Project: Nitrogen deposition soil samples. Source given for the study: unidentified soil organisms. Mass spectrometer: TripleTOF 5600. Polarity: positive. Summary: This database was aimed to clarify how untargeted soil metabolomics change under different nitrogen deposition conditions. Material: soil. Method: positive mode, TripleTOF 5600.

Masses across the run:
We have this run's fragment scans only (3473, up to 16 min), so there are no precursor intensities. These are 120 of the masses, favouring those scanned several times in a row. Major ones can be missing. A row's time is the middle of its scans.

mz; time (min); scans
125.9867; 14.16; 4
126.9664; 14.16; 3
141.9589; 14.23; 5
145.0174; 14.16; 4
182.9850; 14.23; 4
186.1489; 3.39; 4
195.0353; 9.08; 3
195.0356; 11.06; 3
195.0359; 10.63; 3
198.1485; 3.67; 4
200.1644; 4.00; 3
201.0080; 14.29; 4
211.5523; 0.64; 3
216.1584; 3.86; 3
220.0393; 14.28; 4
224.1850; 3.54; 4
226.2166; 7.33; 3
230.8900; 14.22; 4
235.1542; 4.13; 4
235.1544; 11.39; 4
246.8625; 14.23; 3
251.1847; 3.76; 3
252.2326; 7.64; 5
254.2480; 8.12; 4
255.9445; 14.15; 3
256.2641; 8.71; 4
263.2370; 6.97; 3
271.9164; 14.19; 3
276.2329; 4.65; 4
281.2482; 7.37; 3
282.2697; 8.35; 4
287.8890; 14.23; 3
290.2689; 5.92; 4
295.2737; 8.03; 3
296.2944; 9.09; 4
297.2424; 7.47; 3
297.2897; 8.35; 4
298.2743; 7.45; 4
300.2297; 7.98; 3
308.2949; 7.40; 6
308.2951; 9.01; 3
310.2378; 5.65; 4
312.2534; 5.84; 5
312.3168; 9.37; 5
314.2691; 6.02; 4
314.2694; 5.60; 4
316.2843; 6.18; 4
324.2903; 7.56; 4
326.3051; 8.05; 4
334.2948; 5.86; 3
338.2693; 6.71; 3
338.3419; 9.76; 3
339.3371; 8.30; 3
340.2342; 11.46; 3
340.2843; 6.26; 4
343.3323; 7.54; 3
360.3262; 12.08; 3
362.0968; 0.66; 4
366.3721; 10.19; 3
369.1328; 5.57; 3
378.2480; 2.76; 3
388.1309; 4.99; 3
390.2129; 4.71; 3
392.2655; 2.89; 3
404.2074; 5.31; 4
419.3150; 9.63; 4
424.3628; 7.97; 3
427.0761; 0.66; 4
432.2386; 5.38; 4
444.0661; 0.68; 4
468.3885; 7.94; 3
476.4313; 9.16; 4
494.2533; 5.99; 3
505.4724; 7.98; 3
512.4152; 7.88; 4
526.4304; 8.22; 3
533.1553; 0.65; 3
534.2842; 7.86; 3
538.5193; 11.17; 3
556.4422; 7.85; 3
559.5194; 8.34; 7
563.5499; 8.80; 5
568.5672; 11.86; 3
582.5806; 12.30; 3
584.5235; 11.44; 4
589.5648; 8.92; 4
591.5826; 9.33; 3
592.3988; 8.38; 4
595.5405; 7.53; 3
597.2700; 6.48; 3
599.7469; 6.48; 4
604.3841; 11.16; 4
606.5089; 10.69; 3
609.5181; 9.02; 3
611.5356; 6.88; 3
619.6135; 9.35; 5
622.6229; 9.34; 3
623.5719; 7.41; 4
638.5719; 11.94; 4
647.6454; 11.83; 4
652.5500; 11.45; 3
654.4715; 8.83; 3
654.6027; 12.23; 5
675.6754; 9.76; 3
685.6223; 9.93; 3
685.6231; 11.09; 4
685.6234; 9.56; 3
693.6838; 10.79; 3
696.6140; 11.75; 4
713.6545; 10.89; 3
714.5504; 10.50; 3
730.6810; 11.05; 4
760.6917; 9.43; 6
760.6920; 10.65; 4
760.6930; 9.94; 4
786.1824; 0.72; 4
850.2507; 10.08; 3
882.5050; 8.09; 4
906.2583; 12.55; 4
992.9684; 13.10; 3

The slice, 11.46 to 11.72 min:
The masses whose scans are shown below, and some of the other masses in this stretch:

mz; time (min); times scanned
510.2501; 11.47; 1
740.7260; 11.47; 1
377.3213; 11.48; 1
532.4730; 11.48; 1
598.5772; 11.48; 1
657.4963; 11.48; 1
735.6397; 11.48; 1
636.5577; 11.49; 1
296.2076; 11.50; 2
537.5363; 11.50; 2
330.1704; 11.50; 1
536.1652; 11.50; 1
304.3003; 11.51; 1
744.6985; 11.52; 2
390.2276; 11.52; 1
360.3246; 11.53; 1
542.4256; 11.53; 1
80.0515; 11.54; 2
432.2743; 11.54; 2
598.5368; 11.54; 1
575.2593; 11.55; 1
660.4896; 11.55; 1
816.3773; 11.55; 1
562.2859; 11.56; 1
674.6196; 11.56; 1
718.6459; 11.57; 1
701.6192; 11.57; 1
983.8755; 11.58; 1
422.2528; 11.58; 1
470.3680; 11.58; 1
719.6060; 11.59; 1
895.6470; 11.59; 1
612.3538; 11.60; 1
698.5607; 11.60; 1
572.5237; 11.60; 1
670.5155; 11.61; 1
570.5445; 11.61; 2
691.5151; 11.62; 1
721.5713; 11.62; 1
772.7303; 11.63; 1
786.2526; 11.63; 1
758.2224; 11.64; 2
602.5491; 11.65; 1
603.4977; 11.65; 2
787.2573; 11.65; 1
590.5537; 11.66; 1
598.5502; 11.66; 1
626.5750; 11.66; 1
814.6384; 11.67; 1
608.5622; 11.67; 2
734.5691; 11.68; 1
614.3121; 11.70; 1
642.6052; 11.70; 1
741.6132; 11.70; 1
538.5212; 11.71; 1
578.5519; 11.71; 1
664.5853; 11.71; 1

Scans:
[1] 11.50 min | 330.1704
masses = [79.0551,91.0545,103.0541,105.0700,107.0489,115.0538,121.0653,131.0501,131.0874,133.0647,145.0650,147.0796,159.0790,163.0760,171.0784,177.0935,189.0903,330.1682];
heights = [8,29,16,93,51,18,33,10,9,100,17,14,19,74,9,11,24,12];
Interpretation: Tentative: 2,2`-{Methylenebis[(4,1-phenylene)oxymethylene]}bis(oxirane) (C19H20O4, [M+NH4]+), c1cc(OCC2CO2)ccc1Cc1ccc(OCC2CO2)cc1, or a close isomer.
Assigned peaks:
  79.0551 = C6H7+
  91.0545 = C7H7+
  103.0541 = C8H7+
  107.0489 = C7H7O+
  115.0538 = C9H7+
  121.0653 = C8H9O+
  133.0647 = C9H9O+
  145.0650 = C10H9O+
  147.0796 = C10H11O+
  163.0760 = C10H11O2+
  189.0903 = C12H13O2+
  330.1682 = C19H24NO4+ precursor

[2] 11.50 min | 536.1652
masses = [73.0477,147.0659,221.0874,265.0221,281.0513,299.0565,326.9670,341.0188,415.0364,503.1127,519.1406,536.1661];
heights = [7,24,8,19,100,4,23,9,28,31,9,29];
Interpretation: Likely siloxane background ion.

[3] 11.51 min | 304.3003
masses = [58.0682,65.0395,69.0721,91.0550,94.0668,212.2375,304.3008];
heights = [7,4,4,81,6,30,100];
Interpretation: Benzododecinium, CCCCCCCCCCCC[N+](C)(C)Cc1ccccc1 or a close isomer (C21H38N, [M]+).
Assigned peaks:
  65.0395 = C5H5+
  91.0550 = C7H7+
  212.2375 = C14H30N+
  304.3008 = C21H38N+ precursor
Candidates for C21H38N [M]+, with the chance of each:
  Benzododecinium, CCCCCCCCCCCC[N+](C)(C)Cc1ccccc1 (48%)
  other (52%)

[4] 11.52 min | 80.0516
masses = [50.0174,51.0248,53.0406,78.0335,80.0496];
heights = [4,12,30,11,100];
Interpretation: Composition C5H6N+; not identified further.

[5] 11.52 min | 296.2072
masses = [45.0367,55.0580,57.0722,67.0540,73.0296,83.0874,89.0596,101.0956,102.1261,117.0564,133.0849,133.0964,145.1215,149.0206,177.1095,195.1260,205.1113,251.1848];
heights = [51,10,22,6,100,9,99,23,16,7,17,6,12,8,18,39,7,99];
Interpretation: Losses from the precursor: CH3NO to 251.1848. Small ions: 133.0964 C5H13N2O2+, 89.0596 C4H9O2+, 67.0540 C5H7+. Often a marker: 89.0596 (polyethylene glycol unit); isomers are possible. Formula: undetermined. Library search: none.

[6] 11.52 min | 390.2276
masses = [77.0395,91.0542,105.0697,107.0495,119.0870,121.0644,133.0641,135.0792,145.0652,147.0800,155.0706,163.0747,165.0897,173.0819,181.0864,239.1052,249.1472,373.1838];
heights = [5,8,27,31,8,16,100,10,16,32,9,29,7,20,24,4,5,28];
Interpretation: Composition C22H32NO5+; not identified further.
Assigned peaks:
  77.0395 = C6H5+
  91.0542 = C7H7+
  105.0697 = C8H9+
  107.0495 = C7H7O+
  121.0644 = C8H9O+
  133.0641 = C9H9O+
  145.0652 = C10H9O+
  147.0800 = C10H11O+
  155.0706 = C8H11O3+
  163.0747 = C10H11O2+
  173.0819 = C8H13O4+
  181.0864 = C10H13O3+
  249.1472 = C15H21O3+

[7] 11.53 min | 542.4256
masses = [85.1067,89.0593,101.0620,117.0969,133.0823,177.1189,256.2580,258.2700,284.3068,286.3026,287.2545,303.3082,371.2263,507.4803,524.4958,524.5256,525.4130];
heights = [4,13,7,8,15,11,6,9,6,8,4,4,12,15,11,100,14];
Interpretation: Tentative composition C27H60NO9+. This spectrum alone may not be enough to confirm it. Much of the strong signal is not assigned to this ion.

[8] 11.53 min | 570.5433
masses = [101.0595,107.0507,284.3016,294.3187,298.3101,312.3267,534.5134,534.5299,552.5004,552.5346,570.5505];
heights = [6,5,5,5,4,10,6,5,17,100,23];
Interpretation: Losses from the precursor: H2O to 552.5346. Ranked ion formulas (unconfirmed): C35H72NO4+, score 0.91. If right, neutral C35H71NO4, [M+H]+. If C35H72NO4+: assigned product ions: 552.5346 C35H70NO3+, 312.3267 C20H42NO+, 298.3101 C19H40NO+, 101.0595 C5H9O2+. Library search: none.

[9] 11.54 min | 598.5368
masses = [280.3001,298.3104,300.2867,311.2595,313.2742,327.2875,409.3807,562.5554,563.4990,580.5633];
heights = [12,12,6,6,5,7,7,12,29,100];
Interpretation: Tentative composition C36H72NO5+. A better scan would help confirm this. Much of the strong signal is not assigned to this ion.

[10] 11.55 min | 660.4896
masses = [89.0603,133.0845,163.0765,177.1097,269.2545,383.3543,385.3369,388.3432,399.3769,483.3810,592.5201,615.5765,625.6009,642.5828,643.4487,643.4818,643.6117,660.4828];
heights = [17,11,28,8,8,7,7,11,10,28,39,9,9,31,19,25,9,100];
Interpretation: Small ions: 89.0603 C4H9O2+. Often a marker: 89.0603 (polyethylene glycol unit); isomers are possible. Formula: undetermined. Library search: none.

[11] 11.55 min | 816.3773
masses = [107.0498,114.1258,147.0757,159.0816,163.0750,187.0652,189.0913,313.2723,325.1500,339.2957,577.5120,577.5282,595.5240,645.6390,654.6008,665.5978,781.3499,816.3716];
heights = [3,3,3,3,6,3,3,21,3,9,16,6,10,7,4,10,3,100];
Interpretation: Small ions: 147.0757 C5H11N2O3+, 107.0498 C7H7O+. Formula: undetermined. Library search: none.

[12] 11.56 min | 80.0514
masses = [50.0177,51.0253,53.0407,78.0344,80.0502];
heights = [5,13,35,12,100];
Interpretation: Composition C5H6N+; not identified further.

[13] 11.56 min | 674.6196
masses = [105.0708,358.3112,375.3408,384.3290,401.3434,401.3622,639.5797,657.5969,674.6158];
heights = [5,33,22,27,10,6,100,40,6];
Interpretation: Losses from the precursor: H2O + NH3 to 639.5797. Ranked ion formulas (unconfirmed): C42H80N3O3+, score 0.71. If C42H80N3O3+: assigned product ions: 657.5969 C42H77N2O3+, 639.5797 C42H75N2O2+, 401.3434 C27H45O2+, 358.3112 C24H40NO+, 105.0708 C8H9+. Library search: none.

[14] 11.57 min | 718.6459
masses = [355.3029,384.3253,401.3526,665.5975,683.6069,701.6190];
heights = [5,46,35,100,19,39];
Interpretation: Likely formula C44H80N2O4 ([M+NH4]+, ion C44H84N3O4+).
Assigned peaks:
  384.3253 = C26H42NO+
  401.3526 = C26H45N2O+
  665.5975 = C44H77N2O2+
  683.6069 = C44H79N2O3+
  701.6190 = C44H81N2O4+

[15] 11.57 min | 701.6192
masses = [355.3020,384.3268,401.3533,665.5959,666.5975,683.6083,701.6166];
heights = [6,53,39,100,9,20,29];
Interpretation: Tentatively CCCCCCC(O)CCCCCCCCCCC(=O)NCc1cccc(CNC(=O)CCCCCCCCCCC(O)CCCCCC)c1 or a related isomer (C44H80N2O4, [M+H]+).
Assigned peaks:
  355.3020 = C25H39O+
  384.3268 = C26H42NO+
  401.3533 = C26H45N2O+
  665.5959 = C44H77N2O2+
  683.6083 = C44H79N2O3+
  701.6166 = C44H81N2O4+ precursor

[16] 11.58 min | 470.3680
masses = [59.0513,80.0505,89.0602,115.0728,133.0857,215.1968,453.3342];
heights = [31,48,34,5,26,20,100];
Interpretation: Tentative composition C23H52NO8+. This spectrum alone may not be enough to confirm it.

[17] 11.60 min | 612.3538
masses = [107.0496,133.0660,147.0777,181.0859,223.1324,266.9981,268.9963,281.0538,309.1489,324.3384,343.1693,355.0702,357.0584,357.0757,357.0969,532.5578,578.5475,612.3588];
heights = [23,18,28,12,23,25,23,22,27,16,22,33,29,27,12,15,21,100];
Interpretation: Small ions: 107.0496 C7H7O+. Formula: undetermined. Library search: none.

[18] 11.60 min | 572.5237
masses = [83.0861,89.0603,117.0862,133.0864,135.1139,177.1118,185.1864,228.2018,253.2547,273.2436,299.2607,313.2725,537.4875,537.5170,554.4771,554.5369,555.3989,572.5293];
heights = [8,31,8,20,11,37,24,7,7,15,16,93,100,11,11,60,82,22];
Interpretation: Fragments are those of a diacylglycerol. Mass fits DG 15:0_16:0, C34H66O5, as [M+NH4]+. The spectrum gives chain length, not branching or attachment site.
Assigned peaks:
  83.0861 = C6H11+
  273.2436 = C16H33O3+
  299.2607 = C21H33N+•
  313.2725 = C19H37O3+
  537.4875 = C34H65O4+
  572.5293 = C34H70NO5+ precursor

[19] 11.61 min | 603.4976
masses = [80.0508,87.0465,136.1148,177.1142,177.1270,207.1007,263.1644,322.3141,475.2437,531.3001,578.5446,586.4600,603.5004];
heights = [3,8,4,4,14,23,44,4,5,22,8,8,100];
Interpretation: Tentative composition C36H68NaO5+.
Assigned peaks:
  177.1270 = C12H17O+
  207.1007 = C12H15O3+
  263.1644 = C16H23O3+
  603.5004 = C36H68NaO5+ precursor

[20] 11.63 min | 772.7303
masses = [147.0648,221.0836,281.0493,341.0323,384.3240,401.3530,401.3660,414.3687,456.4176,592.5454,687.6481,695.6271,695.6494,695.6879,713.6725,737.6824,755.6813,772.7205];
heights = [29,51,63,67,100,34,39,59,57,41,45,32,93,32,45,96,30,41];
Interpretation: Formula: undetermined. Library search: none.

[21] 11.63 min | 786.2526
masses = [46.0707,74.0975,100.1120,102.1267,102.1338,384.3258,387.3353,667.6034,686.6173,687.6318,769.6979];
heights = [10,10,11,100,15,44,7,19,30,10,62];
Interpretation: Small ions: 102.1267 C6H16N+, 100.1120 C6H14N+, 74.0975 C4H12N+. Formula: undetermined. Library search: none.

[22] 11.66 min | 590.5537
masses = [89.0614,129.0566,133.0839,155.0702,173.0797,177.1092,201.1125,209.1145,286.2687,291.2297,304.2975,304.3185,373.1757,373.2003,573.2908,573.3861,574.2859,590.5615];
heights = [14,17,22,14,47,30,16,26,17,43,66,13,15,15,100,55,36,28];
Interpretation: Tentative composition C38H72NO3+. This ion alone may not settle the call. Much of the strong signal is not assigned to this ion.

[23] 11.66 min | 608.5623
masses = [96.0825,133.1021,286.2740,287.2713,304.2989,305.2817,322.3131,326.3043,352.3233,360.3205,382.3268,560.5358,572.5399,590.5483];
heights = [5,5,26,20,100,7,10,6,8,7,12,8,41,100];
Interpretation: Probably Cer 38:2;O3, C38H73NO4, as [M+H]+.
Assigned peaks:
  133.1021 = C10H13+
  286.2740 = C17H36NO2+
  304.2989 = C21H38N+
  326.3043 = C20H40NO2+
  352.3233 = C22H42NO2+
  572.5399 = C38H70NO2+
  590.5483 = C38H72NO3+

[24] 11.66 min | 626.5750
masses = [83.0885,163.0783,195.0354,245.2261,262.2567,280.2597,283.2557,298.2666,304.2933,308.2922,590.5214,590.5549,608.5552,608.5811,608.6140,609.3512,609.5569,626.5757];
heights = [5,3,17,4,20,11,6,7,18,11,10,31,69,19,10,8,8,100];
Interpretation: Tentative composition C38H76NO5+. A better scan would help confirm this.

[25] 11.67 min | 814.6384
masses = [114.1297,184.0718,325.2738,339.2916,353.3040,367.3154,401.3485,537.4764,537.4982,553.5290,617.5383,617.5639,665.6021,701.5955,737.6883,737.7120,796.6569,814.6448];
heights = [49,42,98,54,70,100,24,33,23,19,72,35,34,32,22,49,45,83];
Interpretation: Formula only (level 4): ion C46H88NO10+; adduct uncertain.
Assigned peaks:
  325.2738 = C20H37O3+
  353.3040 = C22H41O3+
  617.5639 = C44H73O+
  814.6448 = C46H88NO10+ precursor

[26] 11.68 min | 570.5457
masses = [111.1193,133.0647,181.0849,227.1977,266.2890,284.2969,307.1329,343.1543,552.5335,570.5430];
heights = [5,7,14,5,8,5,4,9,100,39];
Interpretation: Likely formula C35H71NO4 ([M+H]+, ion C35H72NO4+).
Assigned peaks:
  133.0647 = C9H9O+
  284.2969 = C18H38NO+
  552.5335 = C35H70NO3+
  570.5430 = C35H72NO4+ precursor

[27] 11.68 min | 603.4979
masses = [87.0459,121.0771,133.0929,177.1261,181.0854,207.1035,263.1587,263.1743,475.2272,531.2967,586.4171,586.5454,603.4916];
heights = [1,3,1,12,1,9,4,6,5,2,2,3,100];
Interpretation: Tentative composition C36H68NaO5+. This ion alone may not settle the call.

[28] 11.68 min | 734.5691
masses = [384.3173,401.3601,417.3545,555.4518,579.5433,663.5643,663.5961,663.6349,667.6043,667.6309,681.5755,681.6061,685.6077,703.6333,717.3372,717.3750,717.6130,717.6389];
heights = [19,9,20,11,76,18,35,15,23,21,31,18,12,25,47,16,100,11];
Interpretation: Tentative composition C40H81NO8P+.

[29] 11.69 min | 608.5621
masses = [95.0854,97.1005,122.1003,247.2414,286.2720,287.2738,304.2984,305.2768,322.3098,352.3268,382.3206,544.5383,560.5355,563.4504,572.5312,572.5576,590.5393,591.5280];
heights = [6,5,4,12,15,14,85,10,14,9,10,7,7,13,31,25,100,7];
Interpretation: Composition C38H74NO4+; not identified further. A better scan would help confirm this.

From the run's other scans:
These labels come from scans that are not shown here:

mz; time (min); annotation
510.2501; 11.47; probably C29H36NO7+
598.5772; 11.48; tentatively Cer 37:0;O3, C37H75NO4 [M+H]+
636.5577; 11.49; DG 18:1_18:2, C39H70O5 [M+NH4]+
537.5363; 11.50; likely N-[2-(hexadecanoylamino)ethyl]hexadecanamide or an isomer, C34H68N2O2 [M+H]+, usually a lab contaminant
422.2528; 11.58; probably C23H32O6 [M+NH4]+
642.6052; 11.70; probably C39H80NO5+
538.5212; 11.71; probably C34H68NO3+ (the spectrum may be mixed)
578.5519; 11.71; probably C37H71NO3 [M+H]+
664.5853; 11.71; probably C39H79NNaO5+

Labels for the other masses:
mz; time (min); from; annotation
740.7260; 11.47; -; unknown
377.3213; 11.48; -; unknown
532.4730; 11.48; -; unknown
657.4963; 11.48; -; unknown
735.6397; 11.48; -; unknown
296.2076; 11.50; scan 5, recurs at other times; unknown (perhaps background, or a peak's tail)
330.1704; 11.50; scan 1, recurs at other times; tentatively 2,2`-{Methylenebis[(4,1-phenylene)oxymethylene]}bis(oxirane) or an isomer, C19H20O4 [M+NH4]+, usually a lab contaminant (perhaps background, or a peak's tail)
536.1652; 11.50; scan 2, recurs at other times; probably a siloxane background ion (perhaps background, or a peak's tail)
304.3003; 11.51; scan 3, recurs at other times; Benzododecinium or an isomer, C21H38N [M]+, usually a lab contaminant (perhaps background, or a peak's tail)
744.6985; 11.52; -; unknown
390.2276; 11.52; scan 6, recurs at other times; C22H32NO5+ (perhaps background, or a peak's tail)
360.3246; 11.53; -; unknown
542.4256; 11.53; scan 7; tentatively C27H60NO9+ (the spectrum may be mixed)
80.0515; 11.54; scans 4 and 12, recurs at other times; probably C5H6N+ (perhaps background, or a peak's tail)
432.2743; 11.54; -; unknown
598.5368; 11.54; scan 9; tentatively C36H72NO5+ (the spectrum may be mixed)
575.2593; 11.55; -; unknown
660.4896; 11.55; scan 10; unknown
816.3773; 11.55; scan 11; unknown
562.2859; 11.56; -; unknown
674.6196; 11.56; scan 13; unknown
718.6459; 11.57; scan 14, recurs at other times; probably C44H80N2O4 [M+NH4]+ (perhaps background, or a peak's tail)
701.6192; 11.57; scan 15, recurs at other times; tentatively CCCCCCC(O)CCCCCCCCCCC(=O)NCc1cccc(CNC(=O)CCCCCCCCCCC(O)CCCCCC)c1 or an isomer, C44H80N2O4 [M+H]+, usually a lab contaminant (perhaps background, or a peak's tail)
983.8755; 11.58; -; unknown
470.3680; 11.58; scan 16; tentatively C23H52NO8+
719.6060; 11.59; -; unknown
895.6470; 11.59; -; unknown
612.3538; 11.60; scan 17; unknown
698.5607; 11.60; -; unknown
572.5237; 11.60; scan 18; DG 15:0_16:0, C34H66O5 [M+NH4]+
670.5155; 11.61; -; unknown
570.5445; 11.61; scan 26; probably C35H71NO4 [M+H]+
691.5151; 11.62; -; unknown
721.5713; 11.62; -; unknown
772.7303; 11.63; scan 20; unknown
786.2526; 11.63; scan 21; unknown
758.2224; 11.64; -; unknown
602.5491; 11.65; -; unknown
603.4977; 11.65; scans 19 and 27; tentatively C36H68NaO5+
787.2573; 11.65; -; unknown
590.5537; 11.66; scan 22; tentatively C38H72NO3+ (the spectrum may be mixed)
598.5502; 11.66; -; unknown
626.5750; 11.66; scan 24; tentatively C38H76NO5+
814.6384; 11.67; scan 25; C46H88NO10+
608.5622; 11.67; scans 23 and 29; likely Cer 38:2;O3, C38H73NO4 [M+H]+
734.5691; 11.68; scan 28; tentatively C40H81NO8P+
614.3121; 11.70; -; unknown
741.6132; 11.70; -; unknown